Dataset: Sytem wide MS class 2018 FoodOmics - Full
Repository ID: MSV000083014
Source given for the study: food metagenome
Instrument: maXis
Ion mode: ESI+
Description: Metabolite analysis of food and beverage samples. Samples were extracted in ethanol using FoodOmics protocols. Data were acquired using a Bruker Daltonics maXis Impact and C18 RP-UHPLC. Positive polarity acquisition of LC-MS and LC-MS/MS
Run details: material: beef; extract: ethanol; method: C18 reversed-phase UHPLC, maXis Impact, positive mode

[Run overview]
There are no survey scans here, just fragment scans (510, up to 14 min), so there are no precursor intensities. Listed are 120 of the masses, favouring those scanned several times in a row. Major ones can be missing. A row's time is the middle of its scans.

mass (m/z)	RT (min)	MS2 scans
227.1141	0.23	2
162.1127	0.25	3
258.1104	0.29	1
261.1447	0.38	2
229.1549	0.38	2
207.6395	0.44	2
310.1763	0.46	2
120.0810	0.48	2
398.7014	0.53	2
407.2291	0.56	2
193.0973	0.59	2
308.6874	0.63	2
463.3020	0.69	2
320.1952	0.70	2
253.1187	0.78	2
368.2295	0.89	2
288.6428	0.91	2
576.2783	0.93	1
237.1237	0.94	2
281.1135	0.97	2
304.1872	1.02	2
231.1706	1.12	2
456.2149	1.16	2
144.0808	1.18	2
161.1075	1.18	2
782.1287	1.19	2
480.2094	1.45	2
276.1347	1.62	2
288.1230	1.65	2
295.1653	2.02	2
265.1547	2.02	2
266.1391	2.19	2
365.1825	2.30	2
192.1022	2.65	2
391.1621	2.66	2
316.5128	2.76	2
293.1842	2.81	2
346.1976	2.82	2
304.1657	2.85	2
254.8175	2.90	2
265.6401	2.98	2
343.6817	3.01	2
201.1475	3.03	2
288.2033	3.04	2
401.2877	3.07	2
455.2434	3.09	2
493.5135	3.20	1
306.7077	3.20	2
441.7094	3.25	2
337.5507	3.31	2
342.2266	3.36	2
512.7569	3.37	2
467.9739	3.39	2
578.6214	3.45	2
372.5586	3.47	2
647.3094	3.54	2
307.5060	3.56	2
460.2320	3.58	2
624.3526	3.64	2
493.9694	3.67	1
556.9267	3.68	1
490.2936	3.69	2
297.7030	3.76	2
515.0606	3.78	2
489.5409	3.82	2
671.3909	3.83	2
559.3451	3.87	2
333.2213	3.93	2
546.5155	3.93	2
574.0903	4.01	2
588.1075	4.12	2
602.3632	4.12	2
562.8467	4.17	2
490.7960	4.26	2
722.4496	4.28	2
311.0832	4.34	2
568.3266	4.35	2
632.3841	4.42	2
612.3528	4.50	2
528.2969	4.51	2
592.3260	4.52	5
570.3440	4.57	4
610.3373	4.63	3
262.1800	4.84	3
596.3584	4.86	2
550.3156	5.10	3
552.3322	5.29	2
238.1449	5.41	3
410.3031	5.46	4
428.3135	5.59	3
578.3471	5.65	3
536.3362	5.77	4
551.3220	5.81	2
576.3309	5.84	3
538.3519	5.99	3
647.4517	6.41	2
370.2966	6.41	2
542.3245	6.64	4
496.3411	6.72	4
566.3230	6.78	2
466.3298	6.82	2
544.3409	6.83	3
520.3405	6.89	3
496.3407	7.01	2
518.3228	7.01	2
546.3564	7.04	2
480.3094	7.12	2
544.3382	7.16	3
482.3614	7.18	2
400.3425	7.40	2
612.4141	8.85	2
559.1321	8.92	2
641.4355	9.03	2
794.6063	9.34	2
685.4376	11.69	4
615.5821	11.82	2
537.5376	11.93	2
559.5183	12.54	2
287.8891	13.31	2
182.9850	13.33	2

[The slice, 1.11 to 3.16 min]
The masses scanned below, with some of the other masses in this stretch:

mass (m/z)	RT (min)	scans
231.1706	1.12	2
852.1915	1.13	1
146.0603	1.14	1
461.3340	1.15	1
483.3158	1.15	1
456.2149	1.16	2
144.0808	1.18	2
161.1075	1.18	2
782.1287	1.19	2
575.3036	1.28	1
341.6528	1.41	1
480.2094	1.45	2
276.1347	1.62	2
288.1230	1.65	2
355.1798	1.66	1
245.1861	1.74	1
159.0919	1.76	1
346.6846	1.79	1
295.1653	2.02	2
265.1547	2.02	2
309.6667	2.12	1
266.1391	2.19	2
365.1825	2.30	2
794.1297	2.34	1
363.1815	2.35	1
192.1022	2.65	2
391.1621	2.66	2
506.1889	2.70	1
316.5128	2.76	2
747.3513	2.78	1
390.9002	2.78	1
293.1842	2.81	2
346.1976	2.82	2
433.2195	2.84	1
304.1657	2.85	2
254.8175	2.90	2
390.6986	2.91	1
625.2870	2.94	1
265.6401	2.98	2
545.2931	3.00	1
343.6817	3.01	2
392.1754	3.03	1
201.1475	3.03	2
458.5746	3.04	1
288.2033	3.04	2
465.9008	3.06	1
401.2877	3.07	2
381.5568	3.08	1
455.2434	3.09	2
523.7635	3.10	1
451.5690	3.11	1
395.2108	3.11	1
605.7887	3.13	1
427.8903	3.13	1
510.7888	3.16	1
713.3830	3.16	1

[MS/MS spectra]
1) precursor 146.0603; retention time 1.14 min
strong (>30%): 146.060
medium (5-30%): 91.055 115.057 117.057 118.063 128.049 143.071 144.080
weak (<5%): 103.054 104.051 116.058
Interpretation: Ion formula C9H8NO+; adduct and structure open.

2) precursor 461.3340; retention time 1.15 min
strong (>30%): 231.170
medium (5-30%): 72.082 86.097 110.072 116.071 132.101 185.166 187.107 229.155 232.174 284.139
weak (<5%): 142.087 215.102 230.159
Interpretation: Ion formula C22H45N4O6+; adduct and structure open. Likely class: Carboxylic acids and derivatives.
Fragment ions:
  231.170 C11H23N2O3+
  229.155 C11H21N2O3+
  185.166 C10H21N2O+
  116.071 C5H10NO2+
  110.072 C5H8N3+
  86.097 C5H12N+

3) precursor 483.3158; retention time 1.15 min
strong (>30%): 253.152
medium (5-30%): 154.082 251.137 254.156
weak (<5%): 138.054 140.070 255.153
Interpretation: Ion formula C22H44N4NaO6+; adduct and structure open. Another ion of the same compound would help confirm this.

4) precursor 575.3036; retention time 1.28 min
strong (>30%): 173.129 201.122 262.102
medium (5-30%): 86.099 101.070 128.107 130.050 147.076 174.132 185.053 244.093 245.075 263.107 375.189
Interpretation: C24H43N6O10+; most likely C24H42N6O10 as [M+H]+. No structure assigned. Likely class: Carboxylic acids and derivatives.
Fragment ions:
  375.189 C15H27N4O7+
  244.093 C9H14N3O5+
  173.129 C8H17N2O2+
  130.050 C5H8NO3+
  128.107 C7H14NO+

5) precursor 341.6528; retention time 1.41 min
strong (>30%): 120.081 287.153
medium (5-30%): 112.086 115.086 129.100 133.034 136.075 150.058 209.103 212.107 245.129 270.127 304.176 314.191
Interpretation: Fragments with one fitting formula: 120.081 C8H10N+. Possible markers: 120.081 (phenylalanine immonium).

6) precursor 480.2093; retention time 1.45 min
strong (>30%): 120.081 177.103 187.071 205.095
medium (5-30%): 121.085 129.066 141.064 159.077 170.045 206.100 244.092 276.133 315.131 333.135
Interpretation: C21H30N5O8+; most likely C21H29N5O8 as [M+H]+. No structure assigned. Likely class: Polypeptides.
Ranked candidates for C21H29N5O8 [M+H]+:
  0.16 CC(NC(=O)C(CC(=O)O)NC(=O)C(C)NC(=O)CNC(=O)C(N)Cc1ccccc1)C(=O)O (in silico)
  0.84 not listed
Fragment ions:
  315.131 C12H19N4O6+ (C9H11NO2 lost)
  276.133 C9H18N5O5+
  205.095 C6H13N4O4+
  177.103 C10H13N2O+
  170.045 C7H8NO4+
  159.077 C6H11N2O3+
  129.066 C5H9N2O2+
  120.081 C8H10N+

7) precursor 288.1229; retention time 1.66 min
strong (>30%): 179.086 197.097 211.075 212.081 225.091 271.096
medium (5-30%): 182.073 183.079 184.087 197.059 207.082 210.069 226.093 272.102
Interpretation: Ion formula C16H18NO4+; adduct and structure open.
Fragment ions:
  271.096 C16H15O4+ (NH3 lost)
  225.091 C15H13O2+ (CH5NO2 lost)
  210.069 C14H10O2+•
  207.082 C15H11O+
  197.097 C14H13O+ (C2H5NO3 lost)
  182.073 C13H10O+•
  179.086 C14H11+ (C2H7NO4 lost)

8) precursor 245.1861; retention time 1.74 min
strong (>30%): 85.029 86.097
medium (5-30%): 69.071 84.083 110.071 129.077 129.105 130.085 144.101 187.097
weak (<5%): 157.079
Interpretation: Fragments with one fitting formula: 86.097 C5H12N+, 85.029 C4H5O2+. Possible markers: 86.097 (leucine or isoleucine immonium). Tentative formulas, best first: C12H25N2O3+, score 0.44. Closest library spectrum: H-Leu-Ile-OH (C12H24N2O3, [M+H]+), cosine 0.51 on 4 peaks; too weak to name it.

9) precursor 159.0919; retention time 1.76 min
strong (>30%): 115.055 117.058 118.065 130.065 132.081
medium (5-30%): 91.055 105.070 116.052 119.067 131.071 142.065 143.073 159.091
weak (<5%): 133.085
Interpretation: Ion formula C10H11N2+; adduct and structure open. Likely class: Indoles and derivatives.
Fragment ions:
  159.091 C10H11N2+ (precursor)
  143.073 C10H9N+•
  142.065 C10H8N+ (NH3 lost)
  132.081 C9H10N+ (HCN lost)
  130.065 C9H8N+ (CH3N lost)
  117.058 C8H7N+•
  115.055 C9H7+ (CH4N2 lost)
  105.070 C8H9+ (C2H2N2 lost)
  91.055 C7H7+ (C3H4N2 lost)

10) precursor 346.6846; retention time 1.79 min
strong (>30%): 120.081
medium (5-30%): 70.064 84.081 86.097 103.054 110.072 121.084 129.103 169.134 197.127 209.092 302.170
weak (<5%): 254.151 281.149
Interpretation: Fragments with one fitting formula: 120.081 C8H10N+, 103.054 C8H7+, 86.097 C5H12N+, 84.081 C5H10N+. Possible markers: 120.081 (phenylalanine immonium).

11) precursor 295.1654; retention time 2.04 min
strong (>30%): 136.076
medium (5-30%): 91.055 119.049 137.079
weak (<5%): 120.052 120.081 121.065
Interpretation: Neutral formula C15H22N2O4 ([M+H]+); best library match H-Tyr-Leu-OH, SMILES CC(C)CC(NC(=O)C(N)Cc1ccc(O)cc1)C(=O)O. The spectrum does not separate it from H-Tyr-Ile-OH (CCC(C)C(NC(=O)C(N)Cc1ccc(O)cc1)C(=O)O). Compound class: Organic acids and derivatives / Carboxylic acids and derivatives.
Fragment ions:
  136.076 C8H10NO+ (C7H13NO3 lost)
  121.065 C8H9O+ (C7H14N2O3 lost)
  119.049 C8H7O+ (C7H16N2O3 lost)
  91.055 C7H7+

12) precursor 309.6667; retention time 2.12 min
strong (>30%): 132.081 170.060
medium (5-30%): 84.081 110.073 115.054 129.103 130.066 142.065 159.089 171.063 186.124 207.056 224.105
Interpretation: Fragments with one fitting formula: 84.081 C5H10N+.

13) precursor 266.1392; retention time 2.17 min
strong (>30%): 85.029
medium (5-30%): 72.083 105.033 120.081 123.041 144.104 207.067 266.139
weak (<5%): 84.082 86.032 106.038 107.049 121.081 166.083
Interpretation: Tentative composition C14H20NO4+. The call may need more than this one scan.
Fragment ions:
  266.139 C14H20NO4+ (precursor)
  120.081 C8H10N+ (C6H10O4 lost)
  105.033 C7H5O+ (C7H15NO3 lost)
  85.029 C4H5O2+ (C10H15NO2 lost)

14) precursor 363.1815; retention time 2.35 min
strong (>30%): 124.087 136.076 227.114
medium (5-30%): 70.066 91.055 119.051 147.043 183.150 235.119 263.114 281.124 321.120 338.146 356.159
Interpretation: Fragments with one fitting formula: 124.087 C6H10N3+, 91.055 C7H7+, 70.066 C4H8N+. Possible markers: 91.055 (benzyl or tropylium).

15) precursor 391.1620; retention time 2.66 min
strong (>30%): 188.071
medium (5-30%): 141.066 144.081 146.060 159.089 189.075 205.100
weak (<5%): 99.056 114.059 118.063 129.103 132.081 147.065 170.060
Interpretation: C18H23N4O6+; most likely C18H22N4O6 as [M+H]+. No structure assigned. Likely class: Carboxylic acids and derivatives.
Fragment ions:
  188.071 C11H10NO2+
  146.060 C7H6N4+•
  144.081 C10H10N+
  141.066 C6H9N2O2+
  99.056 C4H7N2O+

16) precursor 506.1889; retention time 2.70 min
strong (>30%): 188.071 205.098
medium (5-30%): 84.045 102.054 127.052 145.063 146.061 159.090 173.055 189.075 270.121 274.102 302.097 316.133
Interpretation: C22H28N5O9+; most likely C22H27N5O9 as [M+H]+. No structure assigned. Likely class: Polypeptides.
Ranked candidates for C22H27N5O9 [M+H]+:
  0.21 NC(CC(=O)O)C(=O)NCC(=O)NC(CCC(=O)O)C(=O)NC(Cc1c[nH]c2ccccc12)C(=O)O (in silico)
  0.79 not listed
Fragment ions:
  302.097 C6H16N5O9+
  205.098 C11H13N2O2+
  188.071 C11H10NO2+
  146.061 C9H8NO+
  84.045 C4H6NO+

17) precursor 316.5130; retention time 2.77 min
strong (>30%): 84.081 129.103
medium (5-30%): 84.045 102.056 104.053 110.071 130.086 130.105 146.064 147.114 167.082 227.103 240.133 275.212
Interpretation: Fragments with one fitting formula: 102.056 C4H8NO2+, 84.081 C5H10N+, 84.045 C4H6NO+. Possible markers: 84.081 (lysine or pipecolate immonium).

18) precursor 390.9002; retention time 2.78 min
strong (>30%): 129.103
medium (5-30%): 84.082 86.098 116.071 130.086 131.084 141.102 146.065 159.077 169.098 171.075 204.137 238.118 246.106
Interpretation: Fragments with one fitting formula: 159.077 C6H11N2O3+, 116.071 C5H10NO2+, 86.098 C5H12N+. Possible markers: 86.098 (leucine or isoleucine immonium).

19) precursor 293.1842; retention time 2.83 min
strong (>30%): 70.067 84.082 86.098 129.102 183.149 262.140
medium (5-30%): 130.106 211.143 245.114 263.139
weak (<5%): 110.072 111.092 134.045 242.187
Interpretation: Fragments with one fitting formula: 86.098 C5H12N+, 84.082 C5H10N+. Possible markers: 86.098 (leucine or isoleucine immonium), 84.082 (lysine or pipecolate immonium).

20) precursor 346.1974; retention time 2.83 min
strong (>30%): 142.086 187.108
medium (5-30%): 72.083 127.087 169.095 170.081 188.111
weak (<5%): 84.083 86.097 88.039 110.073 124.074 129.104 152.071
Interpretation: [M+H]+ of C15H27N3O6; a weak lead is Asp-Val-Leu, CC(C)CC(NC(=O)C(NC(=O)C(N)CC(=O)O)C(C)C)C(=O)O or something close to it. Likely class: Polypeptides.
Ranked candidates for C15H27N3O6 [M+H]+:
  0.18 Asp-Val-Leu, CC(C)CC(NC(=O)C(NC(=O)C(N)CC(=O)O)C(C)C)C(=O)O
  0.08 Asp-Val-Ile, CCC(C)C(NC(=O)C(NC(=O)C(N)CC(=O)O)C(C)C)C(=O)O
  0.74 not listed
Fragment ions:
  187.108 C8H15N2O3+ (C7H13NO3 lost)
  170.081 C8H12NO3+ (C7H16N2O3 lost)
  142.086 C7H12NO2+
  127.087 C6H11N2O+

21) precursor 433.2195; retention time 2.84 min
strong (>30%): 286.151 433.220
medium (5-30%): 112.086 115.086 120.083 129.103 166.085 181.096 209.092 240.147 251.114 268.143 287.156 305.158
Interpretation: C20H29N6O5+; most likely C20H28N6O5 as [M+H]+. No structure assigned. Likely class: Polypeptides.
Ranked candidates:
  0.14 N=C(N)NCCCC(NC(=O)C1CCC(=O)N1)C(=O)NC(Cc1ccccc1)C(=O)O as [M+H]+ (in silico)
  0.04 Glu-Arg-Phe, NC(N)=NCCCC(NC(=O)C(N)CCC(=O)O)C(=O)NC(Cc1ccccc1)C(=O)O as [M+H-H2O]+
  0.82 not listed
Fragment ions:
  433.220 C20H29N6O5+ (precursor)
  305.158 C10H21N6O5+ (C10H8 lost)
  286.151 C11H20N5O4+ (C9H9NO lost)
  240.147 C10H18N5O2+ (C10H11NO3 lost)

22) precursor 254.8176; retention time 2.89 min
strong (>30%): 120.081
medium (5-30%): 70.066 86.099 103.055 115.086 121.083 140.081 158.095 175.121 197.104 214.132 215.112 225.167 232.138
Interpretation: Not annotated.

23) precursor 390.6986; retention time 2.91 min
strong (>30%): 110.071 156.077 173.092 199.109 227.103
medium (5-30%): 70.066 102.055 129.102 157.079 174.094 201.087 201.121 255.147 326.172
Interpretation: Fragments with one fitting formula: 173.092 C7H13N2O3+, 156.077 C6H10N3O2+, 110.071 C5H8N3+, 102.055 C4H8NO2+, 70.066 C4H8N+. Possible markers: 110.071 (histidine immonium).

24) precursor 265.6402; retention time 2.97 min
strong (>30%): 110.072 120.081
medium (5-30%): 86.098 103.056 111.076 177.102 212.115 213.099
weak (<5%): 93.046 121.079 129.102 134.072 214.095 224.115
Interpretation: Not annotated.

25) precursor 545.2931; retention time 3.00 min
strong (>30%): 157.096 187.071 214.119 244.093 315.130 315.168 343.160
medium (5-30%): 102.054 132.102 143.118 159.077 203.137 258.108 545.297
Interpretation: C23H41N6O9+; most likely C23H40N6O9 as [M+H]+. No structure assigned.
Fragment ions:
  545.297 C23H41N6O9+ (precursor)
  315.130 C12H19N4O6+
  244.093 C9H14N3O5+
  214.119 C9H16N3O3+
  187.071 C5H9N5O3+•
  159.077 C6H11N2O3+
  143.118 C7H15N2O+
  132.102 C6H14NO2+

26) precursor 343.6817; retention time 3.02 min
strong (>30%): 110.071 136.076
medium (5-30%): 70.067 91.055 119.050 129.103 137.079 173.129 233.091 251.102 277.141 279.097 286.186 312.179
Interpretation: Fragments with one fitting formula: 110.071 C5H8N3+, 91.055 C7H7+. Possible markers: 110.071 (histidine immonium).

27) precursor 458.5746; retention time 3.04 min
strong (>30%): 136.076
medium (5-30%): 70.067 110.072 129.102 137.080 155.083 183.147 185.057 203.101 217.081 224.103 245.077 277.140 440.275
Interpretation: No confident match or formula.

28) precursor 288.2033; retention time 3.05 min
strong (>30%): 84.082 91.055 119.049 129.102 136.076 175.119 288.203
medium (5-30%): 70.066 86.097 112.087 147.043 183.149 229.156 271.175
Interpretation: Ion formula C12H26N5O3+; adduct and structure open. Likely class: Carboxylic acids and derivatives.
Fragment ions:
  288.203 C12H26N5O3+ (precursor)
  229.156 C11H21N2O3+ (CH5N3 lost)
  183.149 C10H19N2O+ (C2H7N3O2 lost)
  175.119 C6H15N4O2+ (C6H11NO lost)
  147.043 C7H5N3O+•
  136.076 C8H10NO+
  119.049 C8H7O+
  112.087 C5H10N3+ (C7H16N2O3 lost)
  91.055 C7H7+
  86.097 C5H12N+
  84.082 C5H10N+
  70.066 C4H8N+

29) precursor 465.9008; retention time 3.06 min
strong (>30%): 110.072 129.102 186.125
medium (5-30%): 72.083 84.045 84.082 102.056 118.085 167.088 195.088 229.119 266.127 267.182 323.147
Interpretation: Fragments with one fitting formula: 102.056 C4H8NO2+, 84.082 C5H10N+, 84.045 C4H6NO+. Possible markers: 84.082 (lysine or pipecolate immonium).

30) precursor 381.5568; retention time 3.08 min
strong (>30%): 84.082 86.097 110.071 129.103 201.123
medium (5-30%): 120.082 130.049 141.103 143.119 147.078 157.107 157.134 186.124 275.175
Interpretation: Fragments with one fitting formula: 120.082 C8H10N+, 110.071 C5H8N3+, 86.097 C5H12N+. Possible markers: 120.082 (phenylalanine immonium), 110.071 (histidine immonium), 86.097 (leucine or isoleucine immonium).

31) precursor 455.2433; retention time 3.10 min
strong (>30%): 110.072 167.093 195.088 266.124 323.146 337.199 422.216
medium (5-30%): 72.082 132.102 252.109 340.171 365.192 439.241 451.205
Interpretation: Fragments with one fitting formula: 110.072 C5H8N3+, 72.082 C4H10N+. Possible markers: 110.072 (histidine immonium).

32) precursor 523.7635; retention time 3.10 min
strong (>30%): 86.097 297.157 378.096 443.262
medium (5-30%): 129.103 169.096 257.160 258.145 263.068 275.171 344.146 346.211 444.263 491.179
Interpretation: Fragments with one fitting formula: 86.097 C5H12N+. Possible markers: 86.097 (leucine or isoleucine immonium).

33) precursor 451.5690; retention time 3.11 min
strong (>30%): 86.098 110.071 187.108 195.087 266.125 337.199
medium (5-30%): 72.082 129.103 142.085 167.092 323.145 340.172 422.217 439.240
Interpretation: Fragments with one fitting formula: 110.071 C5H8N3+, 86.098 C5H12N+, 72.082 C4H10N+. Possible markers: 110.071 (histidine immonium), 86.098 (leucine or isoleucine immonium).

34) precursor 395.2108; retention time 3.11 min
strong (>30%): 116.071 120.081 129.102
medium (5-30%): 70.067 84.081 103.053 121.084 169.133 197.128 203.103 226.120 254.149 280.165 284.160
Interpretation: Fragments with one fitting formula: 120.081 C8H10N+, 116.071 C5H10NO2+, 84.081 C5H10N+. Possible markers: 120.081 (phenylalanine immonium).

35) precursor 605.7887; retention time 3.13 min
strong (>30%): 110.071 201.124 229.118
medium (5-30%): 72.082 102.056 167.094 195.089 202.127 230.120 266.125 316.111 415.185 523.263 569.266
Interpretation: Fragments with one fitting formula: 102.056 C4H8NO2+.

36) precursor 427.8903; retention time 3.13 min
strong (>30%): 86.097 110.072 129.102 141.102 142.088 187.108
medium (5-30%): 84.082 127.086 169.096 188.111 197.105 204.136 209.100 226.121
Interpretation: Fragments with one fitting formula: 110.072 C5H8N3+, 86.097 C5H12N+. Possible markers: 110.072 (histidine immonium).

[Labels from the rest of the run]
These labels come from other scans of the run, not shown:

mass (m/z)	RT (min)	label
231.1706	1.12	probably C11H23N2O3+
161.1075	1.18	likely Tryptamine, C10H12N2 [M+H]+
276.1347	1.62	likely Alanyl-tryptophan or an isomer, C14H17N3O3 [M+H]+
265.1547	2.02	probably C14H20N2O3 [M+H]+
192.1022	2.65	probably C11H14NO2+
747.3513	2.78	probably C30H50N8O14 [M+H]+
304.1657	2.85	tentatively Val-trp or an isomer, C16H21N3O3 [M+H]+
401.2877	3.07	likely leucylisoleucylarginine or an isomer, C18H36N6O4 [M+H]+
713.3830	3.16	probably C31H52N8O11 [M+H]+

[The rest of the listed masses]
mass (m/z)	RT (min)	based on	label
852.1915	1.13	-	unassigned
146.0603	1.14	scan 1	probably C9H8NO+
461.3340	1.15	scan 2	C22H45N4O6+
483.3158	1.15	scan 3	probably C22H44N4NaO6+
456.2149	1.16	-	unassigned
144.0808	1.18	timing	probably [M+H-NH3]+ of the molecule that gives 161.1075 (likely Tryptamine)
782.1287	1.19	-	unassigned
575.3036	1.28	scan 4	probably C24H42N6O10 [M+H]+
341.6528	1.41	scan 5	unassigned
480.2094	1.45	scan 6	probably C21H29N5O8 [M+H]+
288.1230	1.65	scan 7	C16H18NO4+
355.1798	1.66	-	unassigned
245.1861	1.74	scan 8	unassigned
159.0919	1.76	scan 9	C10H11N2+
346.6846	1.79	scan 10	unassigned
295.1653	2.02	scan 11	putatively H-Tyr-Leu-OH or an isomer, C15H22N2O4 [M+H]+
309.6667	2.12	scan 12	unassigned
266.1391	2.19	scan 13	tentatively C14H20NO4+
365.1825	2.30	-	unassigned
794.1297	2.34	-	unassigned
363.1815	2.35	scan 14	unassigned
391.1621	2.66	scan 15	probably C18H22N4O6 [M+H]+
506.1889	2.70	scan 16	probably C22H27N5O9 [M+H]+
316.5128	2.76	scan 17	unassigned
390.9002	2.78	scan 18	unassigned
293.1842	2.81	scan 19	unassigned
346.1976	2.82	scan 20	tentatively Asp-Val-Leu or an isomer, C15H27N3O6 [M+H]+
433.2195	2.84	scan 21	probably C20H28N6O5 [M+H]+
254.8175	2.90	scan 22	unassigned
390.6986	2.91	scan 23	unassigned
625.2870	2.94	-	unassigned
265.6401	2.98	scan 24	unassigned
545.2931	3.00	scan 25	probably C23H40N6O9 [M+H]+
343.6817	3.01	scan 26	unassigned
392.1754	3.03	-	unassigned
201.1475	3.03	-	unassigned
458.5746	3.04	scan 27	unassigned
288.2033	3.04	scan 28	C12H26N5O3+
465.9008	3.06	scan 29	unassigned
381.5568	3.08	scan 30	unassigned
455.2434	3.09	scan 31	unassigned
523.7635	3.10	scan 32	unassigned
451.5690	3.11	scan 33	unassigned
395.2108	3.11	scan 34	unassigned
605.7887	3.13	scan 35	unassigned
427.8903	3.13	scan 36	unassigned
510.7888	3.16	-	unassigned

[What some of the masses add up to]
- At 1.18 min, 2 masses probably come from one molecule, likely Tryptamine (C10H12N2): 161.1075 [M+H]+ and 144.0808 [M+H-NH3]+.